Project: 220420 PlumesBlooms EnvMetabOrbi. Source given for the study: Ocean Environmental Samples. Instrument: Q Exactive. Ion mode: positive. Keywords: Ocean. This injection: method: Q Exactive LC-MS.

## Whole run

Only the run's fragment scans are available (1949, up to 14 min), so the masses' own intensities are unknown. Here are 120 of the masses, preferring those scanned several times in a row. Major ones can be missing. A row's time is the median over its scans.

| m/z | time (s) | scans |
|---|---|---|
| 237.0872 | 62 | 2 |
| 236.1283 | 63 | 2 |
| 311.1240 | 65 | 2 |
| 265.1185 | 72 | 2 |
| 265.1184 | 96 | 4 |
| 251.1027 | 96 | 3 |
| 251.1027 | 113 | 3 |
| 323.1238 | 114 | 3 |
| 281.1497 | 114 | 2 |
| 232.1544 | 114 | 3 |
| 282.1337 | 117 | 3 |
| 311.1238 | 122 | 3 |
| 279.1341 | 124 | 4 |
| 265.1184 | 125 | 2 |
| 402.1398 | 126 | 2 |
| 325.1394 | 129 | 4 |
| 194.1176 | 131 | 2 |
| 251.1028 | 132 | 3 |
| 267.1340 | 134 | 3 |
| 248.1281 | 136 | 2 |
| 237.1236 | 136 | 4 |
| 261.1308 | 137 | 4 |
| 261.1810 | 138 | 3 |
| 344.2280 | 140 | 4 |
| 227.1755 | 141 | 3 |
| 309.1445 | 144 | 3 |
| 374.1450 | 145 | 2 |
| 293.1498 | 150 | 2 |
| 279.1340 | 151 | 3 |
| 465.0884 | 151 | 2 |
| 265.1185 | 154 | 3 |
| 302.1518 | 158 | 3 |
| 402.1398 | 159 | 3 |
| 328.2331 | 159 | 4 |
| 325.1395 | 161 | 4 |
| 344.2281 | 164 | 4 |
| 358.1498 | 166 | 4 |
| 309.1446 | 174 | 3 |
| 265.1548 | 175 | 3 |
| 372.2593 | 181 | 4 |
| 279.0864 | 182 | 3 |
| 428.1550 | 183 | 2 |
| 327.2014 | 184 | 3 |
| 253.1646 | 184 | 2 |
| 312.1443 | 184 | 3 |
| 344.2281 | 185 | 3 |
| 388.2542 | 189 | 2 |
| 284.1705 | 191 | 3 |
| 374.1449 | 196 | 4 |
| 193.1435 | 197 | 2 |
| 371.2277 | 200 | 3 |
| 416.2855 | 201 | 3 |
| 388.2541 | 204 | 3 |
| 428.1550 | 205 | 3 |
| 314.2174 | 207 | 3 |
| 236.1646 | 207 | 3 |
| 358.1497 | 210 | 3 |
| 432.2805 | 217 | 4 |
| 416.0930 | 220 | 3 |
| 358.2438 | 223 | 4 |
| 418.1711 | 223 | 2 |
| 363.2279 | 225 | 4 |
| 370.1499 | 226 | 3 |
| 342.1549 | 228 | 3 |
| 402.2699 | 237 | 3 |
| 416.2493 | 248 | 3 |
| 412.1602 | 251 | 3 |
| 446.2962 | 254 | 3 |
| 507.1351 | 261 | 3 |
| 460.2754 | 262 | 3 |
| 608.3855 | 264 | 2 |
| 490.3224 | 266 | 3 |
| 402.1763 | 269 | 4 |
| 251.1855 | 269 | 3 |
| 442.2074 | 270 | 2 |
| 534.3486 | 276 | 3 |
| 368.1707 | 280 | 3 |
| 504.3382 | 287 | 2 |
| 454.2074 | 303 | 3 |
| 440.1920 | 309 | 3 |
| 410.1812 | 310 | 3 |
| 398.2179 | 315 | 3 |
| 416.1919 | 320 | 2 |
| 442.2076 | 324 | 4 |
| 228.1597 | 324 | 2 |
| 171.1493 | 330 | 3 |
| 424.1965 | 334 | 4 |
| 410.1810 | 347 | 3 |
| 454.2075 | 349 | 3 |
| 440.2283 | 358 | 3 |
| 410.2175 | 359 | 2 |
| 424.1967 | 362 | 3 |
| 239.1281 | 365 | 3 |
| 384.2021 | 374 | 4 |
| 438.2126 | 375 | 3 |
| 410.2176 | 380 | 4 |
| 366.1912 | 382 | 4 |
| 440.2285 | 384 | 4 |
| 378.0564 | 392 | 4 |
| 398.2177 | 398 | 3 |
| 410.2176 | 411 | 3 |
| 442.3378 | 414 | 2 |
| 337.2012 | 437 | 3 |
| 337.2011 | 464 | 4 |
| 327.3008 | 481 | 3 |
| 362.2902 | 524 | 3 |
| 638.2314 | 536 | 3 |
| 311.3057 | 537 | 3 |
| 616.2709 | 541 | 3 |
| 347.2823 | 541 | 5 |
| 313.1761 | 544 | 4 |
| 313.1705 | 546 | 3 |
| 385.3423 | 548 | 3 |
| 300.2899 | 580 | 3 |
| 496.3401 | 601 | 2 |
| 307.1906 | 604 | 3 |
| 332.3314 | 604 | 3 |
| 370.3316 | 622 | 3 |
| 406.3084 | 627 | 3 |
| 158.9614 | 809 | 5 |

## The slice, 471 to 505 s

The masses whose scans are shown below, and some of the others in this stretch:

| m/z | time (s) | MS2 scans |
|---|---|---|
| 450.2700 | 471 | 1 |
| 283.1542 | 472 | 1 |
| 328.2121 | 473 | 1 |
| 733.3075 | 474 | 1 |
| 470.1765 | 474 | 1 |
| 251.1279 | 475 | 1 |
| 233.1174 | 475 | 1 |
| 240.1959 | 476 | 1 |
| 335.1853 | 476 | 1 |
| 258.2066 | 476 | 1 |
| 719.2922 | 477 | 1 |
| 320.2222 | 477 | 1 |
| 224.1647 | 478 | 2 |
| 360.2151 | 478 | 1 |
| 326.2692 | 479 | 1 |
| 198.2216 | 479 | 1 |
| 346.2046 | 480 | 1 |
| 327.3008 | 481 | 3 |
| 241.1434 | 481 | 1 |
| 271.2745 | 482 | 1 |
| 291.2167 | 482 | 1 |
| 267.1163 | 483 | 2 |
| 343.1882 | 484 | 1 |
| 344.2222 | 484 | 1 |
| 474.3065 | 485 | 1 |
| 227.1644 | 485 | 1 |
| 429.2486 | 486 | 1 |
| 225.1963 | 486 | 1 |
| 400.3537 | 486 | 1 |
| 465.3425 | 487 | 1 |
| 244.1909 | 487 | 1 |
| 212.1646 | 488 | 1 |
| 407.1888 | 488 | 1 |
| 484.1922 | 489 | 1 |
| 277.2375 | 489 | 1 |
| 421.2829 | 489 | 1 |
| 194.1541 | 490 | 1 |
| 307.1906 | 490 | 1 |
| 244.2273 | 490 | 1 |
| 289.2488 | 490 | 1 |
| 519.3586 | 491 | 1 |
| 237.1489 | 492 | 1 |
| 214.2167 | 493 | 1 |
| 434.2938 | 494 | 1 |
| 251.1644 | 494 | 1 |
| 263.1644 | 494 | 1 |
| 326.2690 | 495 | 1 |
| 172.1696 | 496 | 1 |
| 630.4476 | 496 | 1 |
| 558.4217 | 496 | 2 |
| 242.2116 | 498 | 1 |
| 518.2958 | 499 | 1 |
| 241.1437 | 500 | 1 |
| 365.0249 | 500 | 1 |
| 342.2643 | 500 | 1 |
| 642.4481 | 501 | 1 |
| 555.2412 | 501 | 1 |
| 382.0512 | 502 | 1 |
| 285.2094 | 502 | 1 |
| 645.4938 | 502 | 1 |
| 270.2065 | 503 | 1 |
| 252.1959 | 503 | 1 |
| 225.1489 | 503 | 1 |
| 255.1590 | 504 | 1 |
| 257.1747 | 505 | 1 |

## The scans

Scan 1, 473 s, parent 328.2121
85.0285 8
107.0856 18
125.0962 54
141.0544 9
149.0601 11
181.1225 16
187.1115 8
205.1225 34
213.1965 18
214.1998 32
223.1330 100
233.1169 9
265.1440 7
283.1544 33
C17H30NO5+; most likely C17H26O5 as [M+NH4]+. No structure assigned.
Peaks: 283.1544: C15H23O5+ | 265.1440: C15H21O4+ | 233.1169: C14H17O3+ | 223.1330: C13H19O3+ | 181.1225: C11H17O2+ | 149.0601: C9H9O2+ | 141.0544: C7H9O3+ | 125.0962: C8H13O+ | 107.0856: C8H11+ | 85.0285: C4H5O2+

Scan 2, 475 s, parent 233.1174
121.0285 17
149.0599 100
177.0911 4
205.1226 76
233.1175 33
The ion is C14H17O3+.
Peaks: 233.1175: precursor | 205.1226: C13H17O2+ | 177.0911: C11H13O2+ | 149.0599: C9H9O2+ | 121.0285: C7H5O2+

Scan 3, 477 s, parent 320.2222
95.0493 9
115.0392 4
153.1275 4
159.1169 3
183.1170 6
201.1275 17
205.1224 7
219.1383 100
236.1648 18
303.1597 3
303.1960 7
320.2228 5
The ion is C19H30NO3+.
Peaks: 320.2228: precursor | 303.1960: C19H27O3+ | 236.1648: C14H22NO2+ | 219.1383: C14H19O2+ | 205.1224: C13H17O2+ | 201.1275: C14H17O+ | 153.1275: C10H17O+ | 95.0493: C6H7O+

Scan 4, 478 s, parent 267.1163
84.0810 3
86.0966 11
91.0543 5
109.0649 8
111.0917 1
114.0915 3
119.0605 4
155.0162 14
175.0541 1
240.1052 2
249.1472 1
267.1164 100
C13H19N2O2S+; most likely C13H18N2O2S as [M+H]+. No structure assigned.
Candidates for C13H18N2O2S [M+H]+, with the chance of each: Cc1ccc(S(=O)(=O)N=CN2CCCCC2)cc1 13% | none of these 87%
Peaks: 267.1164: precursor | 240.1052: C12H18NO2S+ | 175.0541: C6H11N2O2S+ | 155.0162: C7H7O2S+ | 119.0605: C7H7N2+ | 114.0915: C6H12NO+ | 111.0917: C6H11N2+ | 109.0649: C7H9O+ | 91.0543: C7H7+ | 86.0966: C5H12N+ | 84.0810: C5H10N+

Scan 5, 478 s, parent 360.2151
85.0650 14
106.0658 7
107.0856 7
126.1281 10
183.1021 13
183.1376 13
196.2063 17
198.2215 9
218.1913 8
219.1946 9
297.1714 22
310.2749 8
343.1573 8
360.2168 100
By mass alone: 126.1281 C8H16N+, 107.0856 C8H11+, 85.0650 C5H9O+. Formula: undetermined. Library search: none.

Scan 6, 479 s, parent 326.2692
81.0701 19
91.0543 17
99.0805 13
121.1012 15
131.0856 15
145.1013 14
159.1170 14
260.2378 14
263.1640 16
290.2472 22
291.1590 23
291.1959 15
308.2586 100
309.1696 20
C19H36NO3+; most likely C19H35NO3 as [M+H]+. No structure assigned.
Peaks: 308.2586: C19H34NO2+ | 290.2472: C19H32NO+ | 260.2378: C18H30N+ | 159.1170: C12H15+ | 145.1013: C11H13+ | 131.0856: C10H11+ | 121.1012: C9H13+ | 99.0805: C6H11O+ | 91.0543: C7H7+ | 81.0701: C6H9+

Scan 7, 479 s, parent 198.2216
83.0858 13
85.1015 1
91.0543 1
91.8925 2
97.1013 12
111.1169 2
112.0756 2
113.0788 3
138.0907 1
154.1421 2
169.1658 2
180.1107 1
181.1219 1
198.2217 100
The ion is C13H28N+. A better scan would help confirm this.
Peaks: 198.2217: precursor | 111.1169: C8H15+ | 97.1013: C7H13+ | 85.1015: C6H13+ | 83.0858: C6H11+

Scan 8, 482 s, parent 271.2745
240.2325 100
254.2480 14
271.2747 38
Tentatively N-[3-(methylamino)propyl]dodecanamide, CCCCCCCCCCCC(=O)NCCCNC or a related isomer (C16H34N2O, [M+H]+).
Peaks: 271.2747: precursor | 254.2480: C16H32NO+ | 240.2325: C15H30NO+

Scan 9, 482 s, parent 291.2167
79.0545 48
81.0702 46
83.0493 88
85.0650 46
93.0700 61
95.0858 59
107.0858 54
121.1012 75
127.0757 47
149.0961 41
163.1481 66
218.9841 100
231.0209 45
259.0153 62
Ion formula probably C15H31O5+.
Peaks: 163.1481: C12H19+ | 149.0961: C10H13O+ | 127.0757: C7H11O2+ | 121.1012: C9H13+ | 107.0858: C8H11+ | 95.0858: C7H11+ | 93.0700: C7H9+ | 85.0650: C5H9O+ | 83.0493: C5H7O+ | 81.0702: C6H9+ | 79.0545: C6H7+

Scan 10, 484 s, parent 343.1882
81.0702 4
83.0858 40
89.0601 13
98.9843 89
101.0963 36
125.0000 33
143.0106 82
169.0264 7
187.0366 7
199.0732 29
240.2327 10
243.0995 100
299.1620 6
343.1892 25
[M+H]+ of C14H31O7P; best candidate, uncertain: bis(2-butoxyethyl) 2-hydroxyethyl phosphate, CCCCOCCOP(=O)(OCCO)OCCOCCCC. Likely class: Organic phosphoric acids and derivatives.
Candidates for C14H31O7P [M+H]+, with the chance of each: bis(2-butoxyethyl) 2-hydroxyethyl phosphate, CCCCOCCOP(=O)(OCCO)OCCOCCCC 63% | CCCCOCCOCCOP(=O)(O)OCCOCCCC (in silico) 5% | none of these 32%
Peaks: 343.1892: precursor | 299.1620: C12H28O6P+ | 243.0995: C8H20O6P+ | 199.0732: C6H16O5P+ | 187.0366: C4H12O6P+ | 169.0264: C4H10O5P+ | 143.0106: C2H8O5P+ | 125.0000: C2H6O4P+ | 101.0963: C6H13O+ | 98.9843: H4O4P+ | 89.0601: C4H9O2+ | 83.0858: C6H11+

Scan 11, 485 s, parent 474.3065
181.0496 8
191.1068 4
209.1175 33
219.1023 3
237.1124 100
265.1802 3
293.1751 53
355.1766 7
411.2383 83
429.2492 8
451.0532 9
Formula candidates: C24H44NO8+ 0.35. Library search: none.

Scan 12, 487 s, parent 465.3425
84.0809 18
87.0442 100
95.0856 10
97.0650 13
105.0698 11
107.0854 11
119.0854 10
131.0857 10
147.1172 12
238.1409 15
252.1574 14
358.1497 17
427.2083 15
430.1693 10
By mass alone: 147.1172 C11H15+, 131.0857 C10H11+, 119.0854 C9H11+, 107.0854 C8H11+, 105.0698 C8H9+, 97.0650 C6H9O+, 95.0856 C7H11+, 87.0442 C4H7O2+, 84.0809 C5H10N+. Commonly read as 84.0809 (lysine or pipecolate immonium), though other structures fit. Formula: undetermined. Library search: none.

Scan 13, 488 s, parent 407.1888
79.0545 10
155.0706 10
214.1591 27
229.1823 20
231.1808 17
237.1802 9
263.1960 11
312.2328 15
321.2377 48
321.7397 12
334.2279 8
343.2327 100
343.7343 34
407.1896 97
By mass alone: 155.0706 C8H11O3+, 79.0545 C6H7+. Formula: undetermined. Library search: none.

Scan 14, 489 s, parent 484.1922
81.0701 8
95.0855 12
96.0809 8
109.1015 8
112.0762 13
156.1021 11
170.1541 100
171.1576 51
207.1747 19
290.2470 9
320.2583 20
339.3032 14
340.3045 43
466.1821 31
Precursor loses H2O to 466.1821. By mass alone: 170.1541 C10H20NO+, 156.1021 C8H14NO2+, 112.0762 C6H10NO+, 109.1015 C8H13+, 96.0809 C6H10N+, 95.0855 C7H11+, 81.0701 C6H9+. Formula: undetermined. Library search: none.

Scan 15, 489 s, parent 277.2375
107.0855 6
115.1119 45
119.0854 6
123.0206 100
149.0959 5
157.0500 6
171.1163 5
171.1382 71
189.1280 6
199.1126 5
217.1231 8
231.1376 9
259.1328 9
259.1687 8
By mass alone: 115.1119 C7H15O+. Formula: undetermined. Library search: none.

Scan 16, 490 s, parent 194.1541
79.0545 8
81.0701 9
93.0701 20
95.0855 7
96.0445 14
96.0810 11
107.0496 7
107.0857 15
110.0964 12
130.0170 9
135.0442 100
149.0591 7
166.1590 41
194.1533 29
Ion formula probably C12H20NO+.
Candidates for C12H19NO [M+H]+, with the chance of each: 12-oxa-13-azabicyclo[9.2.1]tetradeca-1(13),11(14)-diene, c1c2noc1CCCCCCCCC2 4% | 2-carene-8-acetamide, CC(=O)NCC1(C)C2C=C(C)CCC21 4% | 1,2-dimethyl-5-(2-methylbutylidene)-2H-pyridin-6-one, CCC(C)C=C1C=CC(C)N(C)C1=O 3% | 3-hept-1-enylidenepiperidin-2-one, CCCCCC=C=C1CCCNC1=O 3% | none of these 86%
Peaks: 194.1533: precursor | 166.1590: C11H20N+ | 110.0964: C7H12N+ | 107.0857: C8H11+ | 107.0496: C7H7O+ | 96.0810: C6H10N+ | 96.0445: C5H6NO+ | 95.0855: C7H11+ | 93.0701: C7H9+ | 81.0701: C6H9+ | 79.0545: C6H7+

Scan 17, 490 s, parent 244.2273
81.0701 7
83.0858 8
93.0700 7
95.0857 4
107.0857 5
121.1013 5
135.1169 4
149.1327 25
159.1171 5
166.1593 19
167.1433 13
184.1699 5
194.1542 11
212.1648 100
The ion is C14H30NO2+. Some main peaks are unassigned, so the spectrum may be mixed.

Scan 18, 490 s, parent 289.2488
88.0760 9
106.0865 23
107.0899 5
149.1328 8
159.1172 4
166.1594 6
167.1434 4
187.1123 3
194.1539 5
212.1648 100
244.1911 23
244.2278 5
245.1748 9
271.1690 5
Ion formula probably C15H33N2O3+. A better scan would help confirm this.
Peaks: 244.2278: C14H30NO2+ | 244.1911: C13H26NO3+ | 212.1648: C12H22NO2+ | 194.1539: C12H20NO+ | 149.1328: C11H17+ | 106.0865: C4H12NO2+ | 88.0760: C4H10NO+

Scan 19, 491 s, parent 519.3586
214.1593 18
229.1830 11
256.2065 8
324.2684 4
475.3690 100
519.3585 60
C33H47N2O3+; most likely C33H46N2O3 as [M+H]+. No structure assigned.
Peaks: 519.3585: precursor | 475.3690: C32H47N2O+ | 324.2684: C23H34N+ | 256.2065: C18H26N+ | 229.1830: C16H23N+• | 214.1593: C15H20N+

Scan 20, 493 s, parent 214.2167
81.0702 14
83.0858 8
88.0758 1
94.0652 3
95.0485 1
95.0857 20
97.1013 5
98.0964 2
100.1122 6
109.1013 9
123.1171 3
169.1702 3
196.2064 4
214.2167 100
C13H28NO+; most likely C13H27NO as [M+H]+. No structure assigned.
Candidates for C13H27NO [M+H]+, with the chance of each: 2-aminotridec-4-en-1-ol, CCCCCCCCC=CCC(N)CO 23% | 13-aminotridecan-2-one, CC(=O)CCCCCCCCCCCN 13% | 11-(oxiran-2-yl)undecan-1-amine, NCCCCCCCCCCCC1CO1 8% | none of these 56%
Peaks: 214.2167: precursor | 196.2064: C13H26N+ | 109.1013: C8H13+ | 100.1122: C6H14N+ | 98.0964: C6H12N+ | 97.1013: C7H13+ | 95.0857: C7H11+ | 88.0758: C4H10NO+ | 83.0858: C6H11+ | 81.0702: C6H9+

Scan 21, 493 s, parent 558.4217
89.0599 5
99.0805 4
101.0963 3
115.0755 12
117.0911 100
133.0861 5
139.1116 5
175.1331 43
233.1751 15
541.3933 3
[M+NH4]+ of C27H56O10; best candidate, uncertain: PPG (9), CC(O)COC(C)COC(C)COC(C)COC(C)COC(C)COC(C)COC(C)COC(C)CO. Likely class: Organooxygen compounds.
Candidates for C27H56O10 [M+NH4]+, with the chance of each: PPG (9), CC(O)COC(C)COC(C)COC(C)COC(C)COC(C)COC(C)COC(C)COC(C)CO 66% | none of these 34%
Peaks: 233.1751: C12H25O4+ | 175.1331: C9H19O3+ | 139.1116: C9H15O+ | 133.0861: C6H13O3+ | 117.0911: C6H13O2+ | 115.0755: C6H11O2+ | 99.0805: C6H11O+ | 89.0599: C4H9O2+

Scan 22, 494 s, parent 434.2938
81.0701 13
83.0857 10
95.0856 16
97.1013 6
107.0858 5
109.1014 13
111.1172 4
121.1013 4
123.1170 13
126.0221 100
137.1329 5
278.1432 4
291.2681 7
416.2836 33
The ion is C22H44NO5S+.
Peaks: 416.2836: C22H42NO4S+ | 291.2681: C20H35O+ | 278.1432: C12H24NO4S+ | 137.1329: C10H17+ | 126.0221: C2H8NO3S+ | 123.1170: C9H15+ | 121.1013: C9H13+ | 111.1172: C8H15+ | 109.1014: C8H13+ | 107.0858: C8H11+ | 97.1013: C7H13+ | 95.0856: C7H11+ | 83.0857: C6H11+ | 81.0701: C6H9+

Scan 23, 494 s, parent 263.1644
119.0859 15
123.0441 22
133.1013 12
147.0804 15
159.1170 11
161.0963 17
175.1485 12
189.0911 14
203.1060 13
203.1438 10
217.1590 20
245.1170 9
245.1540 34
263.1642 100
Level 3: related to the [M+H-H2O]+ ion of artemisinin, CC1CCC2C(C)C(=O)OC3OC4(C)CCC1C32OO4, with +CH2 -O (-1.9793 Da). 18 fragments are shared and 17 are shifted. Ion formula C16H23O3+. The formula is firmer than the structure.
Peaks: 263.1642: precursor | 245.1540: C16H21O2+ | 217.1590: C15H21O+ | 203.1438: C14H19O+ | 189.0911: C12H13O2+ | 175.1485: C13H19+ | 161.0963: C11H13O+ | 159.1170: C12H15+ | 147.0804: C10H11O+ | 133.1013: C10H13+ | 119.0859: C9H11+

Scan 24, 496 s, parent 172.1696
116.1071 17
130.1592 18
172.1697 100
C10H22NO+; most likely C10H21NO as [M+H]+. No structure assigned.
Candidates for C10H21NO [M+H]+, with the chance of each: N,N-Dibutylacetamide, CCCCN(CCCC)C(C)=O 39% | none of these 61%
Peaks: 172.1697: precursor | 130.1592: C8H20N+ | 116.1071: C6H14NO+

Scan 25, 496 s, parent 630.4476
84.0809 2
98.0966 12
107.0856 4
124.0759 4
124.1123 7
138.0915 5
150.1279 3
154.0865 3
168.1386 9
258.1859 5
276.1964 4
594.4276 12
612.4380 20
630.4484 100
C36H60N3O6+; most likely C36H59N3O6 as [M+H]+. No structure assigned.
Peaks: 630.4484: precursor | 612.4380: C36H58N3O5+ | 594.4276: C36H56N3O4+ | 276.1964: C17H26NO2+ | 258.1859: C17H24NO+ | 168.1386: C10H18NO+ | 154.0865: C8H12NO2+ | 150.1279: C10H16N+ | 138.0915: C8H12NO+ | 124.1123: C8H14N+ | 124.0759: C7H10NO+ | 107.0856: C8H11+ | 98.0966: C6H12N+ | 84.0809: C5H10N+

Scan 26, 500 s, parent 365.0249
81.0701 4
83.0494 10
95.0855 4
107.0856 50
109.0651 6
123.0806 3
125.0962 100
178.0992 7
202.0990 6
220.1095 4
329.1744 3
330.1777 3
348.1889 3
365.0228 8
By mass alone: 125.0962 C8H13O+, 109.0651 C7H9O+, 107.0856 C8H11+, 83.0494 C5H7O+. Formula candidates: C17H14ClO5S+ 0.24; C14H14BrN4O3+ 0.11. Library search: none.

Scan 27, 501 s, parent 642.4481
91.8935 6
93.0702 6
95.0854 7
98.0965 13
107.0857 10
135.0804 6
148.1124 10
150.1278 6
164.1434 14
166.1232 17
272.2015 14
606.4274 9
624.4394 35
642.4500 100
Ion formula probably C37H60N3O6+.
Peaks: 642.4500: precursor | 624.4394: C37H58N3O5+ | 606.4274: C37H56N3O4+ | 272.2015: C18H26NO+ | 166.1232: C10H16NO+ | 164.1434: C11H18N+ | 150.1278: C10H16N+ | 148.1124: C10H14N+ | 135.0804: C9H11O+ | 107.0857: C8H11+ | 98.0965: C6H12N+ | 95.0854: C7H11+ | 93.0702: C7H9+

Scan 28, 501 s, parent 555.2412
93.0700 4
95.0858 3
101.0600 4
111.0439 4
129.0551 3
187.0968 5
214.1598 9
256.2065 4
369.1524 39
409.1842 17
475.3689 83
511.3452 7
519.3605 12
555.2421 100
C25H40NaO12+; most likely C25H40O12 as [M+Na]+. No structure assigned.

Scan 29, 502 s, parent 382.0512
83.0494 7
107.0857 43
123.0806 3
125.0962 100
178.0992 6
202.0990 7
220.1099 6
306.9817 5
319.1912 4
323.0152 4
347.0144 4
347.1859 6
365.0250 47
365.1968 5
Precursor loses NH3 to 365.0250. By mass alone: 125.0962 C8H13O+, 107.0857 C8H11+, 83.0494 C5H7O+. Formula candidates: C17H17ClNO5S+ 0.48. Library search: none.

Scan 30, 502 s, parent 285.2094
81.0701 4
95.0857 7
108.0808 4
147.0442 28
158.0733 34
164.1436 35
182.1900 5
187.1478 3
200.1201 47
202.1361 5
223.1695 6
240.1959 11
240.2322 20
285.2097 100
By mass alone: 164.1436 C11H18N+, 108.0808 C7H10N+, 95.0857 C7H11+, 81.0701 C6H9+. Formula: undetermined. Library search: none.

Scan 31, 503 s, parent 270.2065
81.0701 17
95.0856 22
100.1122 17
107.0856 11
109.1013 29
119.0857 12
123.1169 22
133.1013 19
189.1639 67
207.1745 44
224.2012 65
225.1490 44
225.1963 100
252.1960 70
The ion is C15H28NO3+.
Peaks: 252.1960: C15H26NO2+ | 225.1490: C13H21O3+ | 224.2012: C14H26NO+ | 207.1745: C14H23O+ | 189.1639: C14H21+ | 133.1013: C10H13+ | 123.1169: C9H15+ | 119.0857: C9H11+ | 109.1013: C8H13+ | 107.0856: C8H11+ | 100.1122: C6H14N+ | 95.0856: C7H11+ | 81.0701: C6H9+

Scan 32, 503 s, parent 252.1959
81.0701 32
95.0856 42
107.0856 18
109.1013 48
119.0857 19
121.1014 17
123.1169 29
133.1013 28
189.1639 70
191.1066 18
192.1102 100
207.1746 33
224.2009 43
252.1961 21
The ion is C15H26NO2+.
Peaks: 252.1961: precursor | 224.2009: C14H26NO+ | 207.1746: C14H23O+ | 189.1639: C14H21+ | 133.1013: C10H13+ | 123.1169: C9H15+ | 121.1014: C9H13+ | 119.0857: C9H11+ | 109.1013: C8H13+ | 107.0856: C8H11+ | 95.0856: C7H11+ | 81.0701: C6H9+

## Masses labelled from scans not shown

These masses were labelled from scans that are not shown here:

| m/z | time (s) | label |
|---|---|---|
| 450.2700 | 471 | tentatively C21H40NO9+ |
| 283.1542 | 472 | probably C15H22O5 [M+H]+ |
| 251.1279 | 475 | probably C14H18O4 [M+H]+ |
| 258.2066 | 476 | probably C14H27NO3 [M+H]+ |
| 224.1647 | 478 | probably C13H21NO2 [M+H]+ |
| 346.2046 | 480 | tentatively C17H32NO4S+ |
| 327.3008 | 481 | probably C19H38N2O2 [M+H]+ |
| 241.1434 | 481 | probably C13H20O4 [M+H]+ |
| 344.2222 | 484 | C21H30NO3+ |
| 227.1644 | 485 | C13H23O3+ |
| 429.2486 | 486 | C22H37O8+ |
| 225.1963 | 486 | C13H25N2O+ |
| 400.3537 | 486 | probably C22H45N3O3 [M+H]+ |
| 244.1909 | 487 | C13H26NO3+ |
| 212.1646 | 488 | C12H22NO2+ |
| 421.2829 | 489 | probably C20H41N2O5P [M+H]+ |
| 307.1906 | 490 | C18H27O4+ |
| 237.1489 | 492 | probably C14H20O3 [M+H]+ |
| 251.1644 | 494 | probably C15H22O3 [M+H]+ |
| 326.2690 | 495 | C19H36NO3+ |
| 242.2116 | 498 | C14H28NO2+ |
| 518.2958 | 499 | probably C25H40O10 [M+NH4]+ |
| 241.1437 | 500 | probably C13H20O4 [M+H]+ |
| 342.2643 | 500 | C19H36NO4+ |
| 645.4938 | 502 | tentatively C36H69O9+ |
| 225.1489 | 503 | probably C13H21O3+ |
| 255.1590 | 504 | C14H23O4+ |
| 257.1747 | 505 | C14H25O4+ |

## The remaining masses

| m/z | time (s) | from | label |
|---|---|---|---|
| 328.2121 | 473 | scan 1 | probably C17H26O5 [M+NH4]+ |
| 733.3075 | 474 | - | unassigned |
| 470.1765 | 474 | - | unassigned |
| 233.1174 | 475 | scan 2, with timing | probably [M+H-H2O]+ of the molecule that gives 251.1279 (C14H18O4) |
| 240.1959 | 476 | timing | probably [M+H-H2O]+ of the molecule that gives 258.2066 (C14H27NO3) |
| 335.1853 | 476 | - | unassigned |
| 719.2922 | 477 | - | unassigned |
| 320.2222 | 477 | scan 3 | C19H30NO3+ |
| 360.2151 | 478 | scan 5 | unassigned |
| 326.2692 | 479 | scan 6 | probably C19H35NO3 [M+H]+ |
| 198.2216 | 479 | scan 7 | probably C13H28N+ |
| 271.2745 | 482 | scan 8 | tentatively N-[3-(methylamino)propyl]dodecanamide or an isomer, C16H34N2O [M+H]+, usually a lab contaminant |
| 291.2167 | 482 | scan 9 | tentatively C15H31O5+ |
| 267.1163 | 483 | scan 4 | probably C13H18N2O2S [M+H]+ |
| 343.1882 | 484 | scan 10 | tentatively bis(2-butoxyethyl) 2-hydroxyethyl phosphate, C14H31O7P [M+H]+, usually a lab contaminant |
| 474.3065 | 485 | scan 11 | unassigned |
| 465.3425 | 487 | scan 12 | unassigned |
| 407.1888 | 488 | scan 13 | unassigned |
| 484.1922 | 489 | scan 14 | unassigned |
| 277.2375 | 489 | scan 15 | unassigned |
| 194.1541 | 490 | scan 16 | tentatively C12H20NO+ |
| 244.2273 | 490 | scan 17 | probably C14H30NO2+ (the spectrum may be mixed) |
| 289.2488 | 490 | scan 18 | tentatively C15H33N2O3+ |
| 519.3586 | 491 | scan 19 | probably C33H46N2O3 [M+H]+ |
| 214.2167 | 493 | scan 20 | probably C13H27NO [M+H]+ |
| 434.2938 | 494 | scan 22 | C22H44NO5S+ |
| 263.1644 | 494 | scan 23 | C16H23O3+ |
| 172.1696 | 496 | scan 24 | probably C10H21NO [M+H]+ |
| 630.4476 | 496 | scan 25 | probably C36H59N3O6 [M+H]+ |
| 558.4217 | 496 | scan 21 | tentatively PPG (9), C27H56O10 [M+NH4]+, usually a lab contaminant |
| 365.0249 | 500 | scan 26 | unassigned |
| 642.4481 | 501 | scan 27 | tentatively C37H60N3O6+ |
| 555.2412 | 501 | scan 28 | probably C25H40O12 [M+Na]+ |
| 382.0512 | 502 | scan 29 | unassigned |
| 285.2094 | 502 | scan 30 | unassigned |
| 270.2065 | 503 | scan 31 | C15H28NO3+ |
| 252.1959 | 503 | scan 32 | C15H26NO2+ |

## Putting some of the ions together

- At 475 s, 2 masses probably come from one molecule, C14H18O4: 251.1279 [M+H]+ and 233.1174 [M+H-H2O]+.
- At 476 s, 2 masses probably come from one molecule, C14H27NO3: 258.2066 [M+H]+ and 240.1959 [M+H-H2O]+.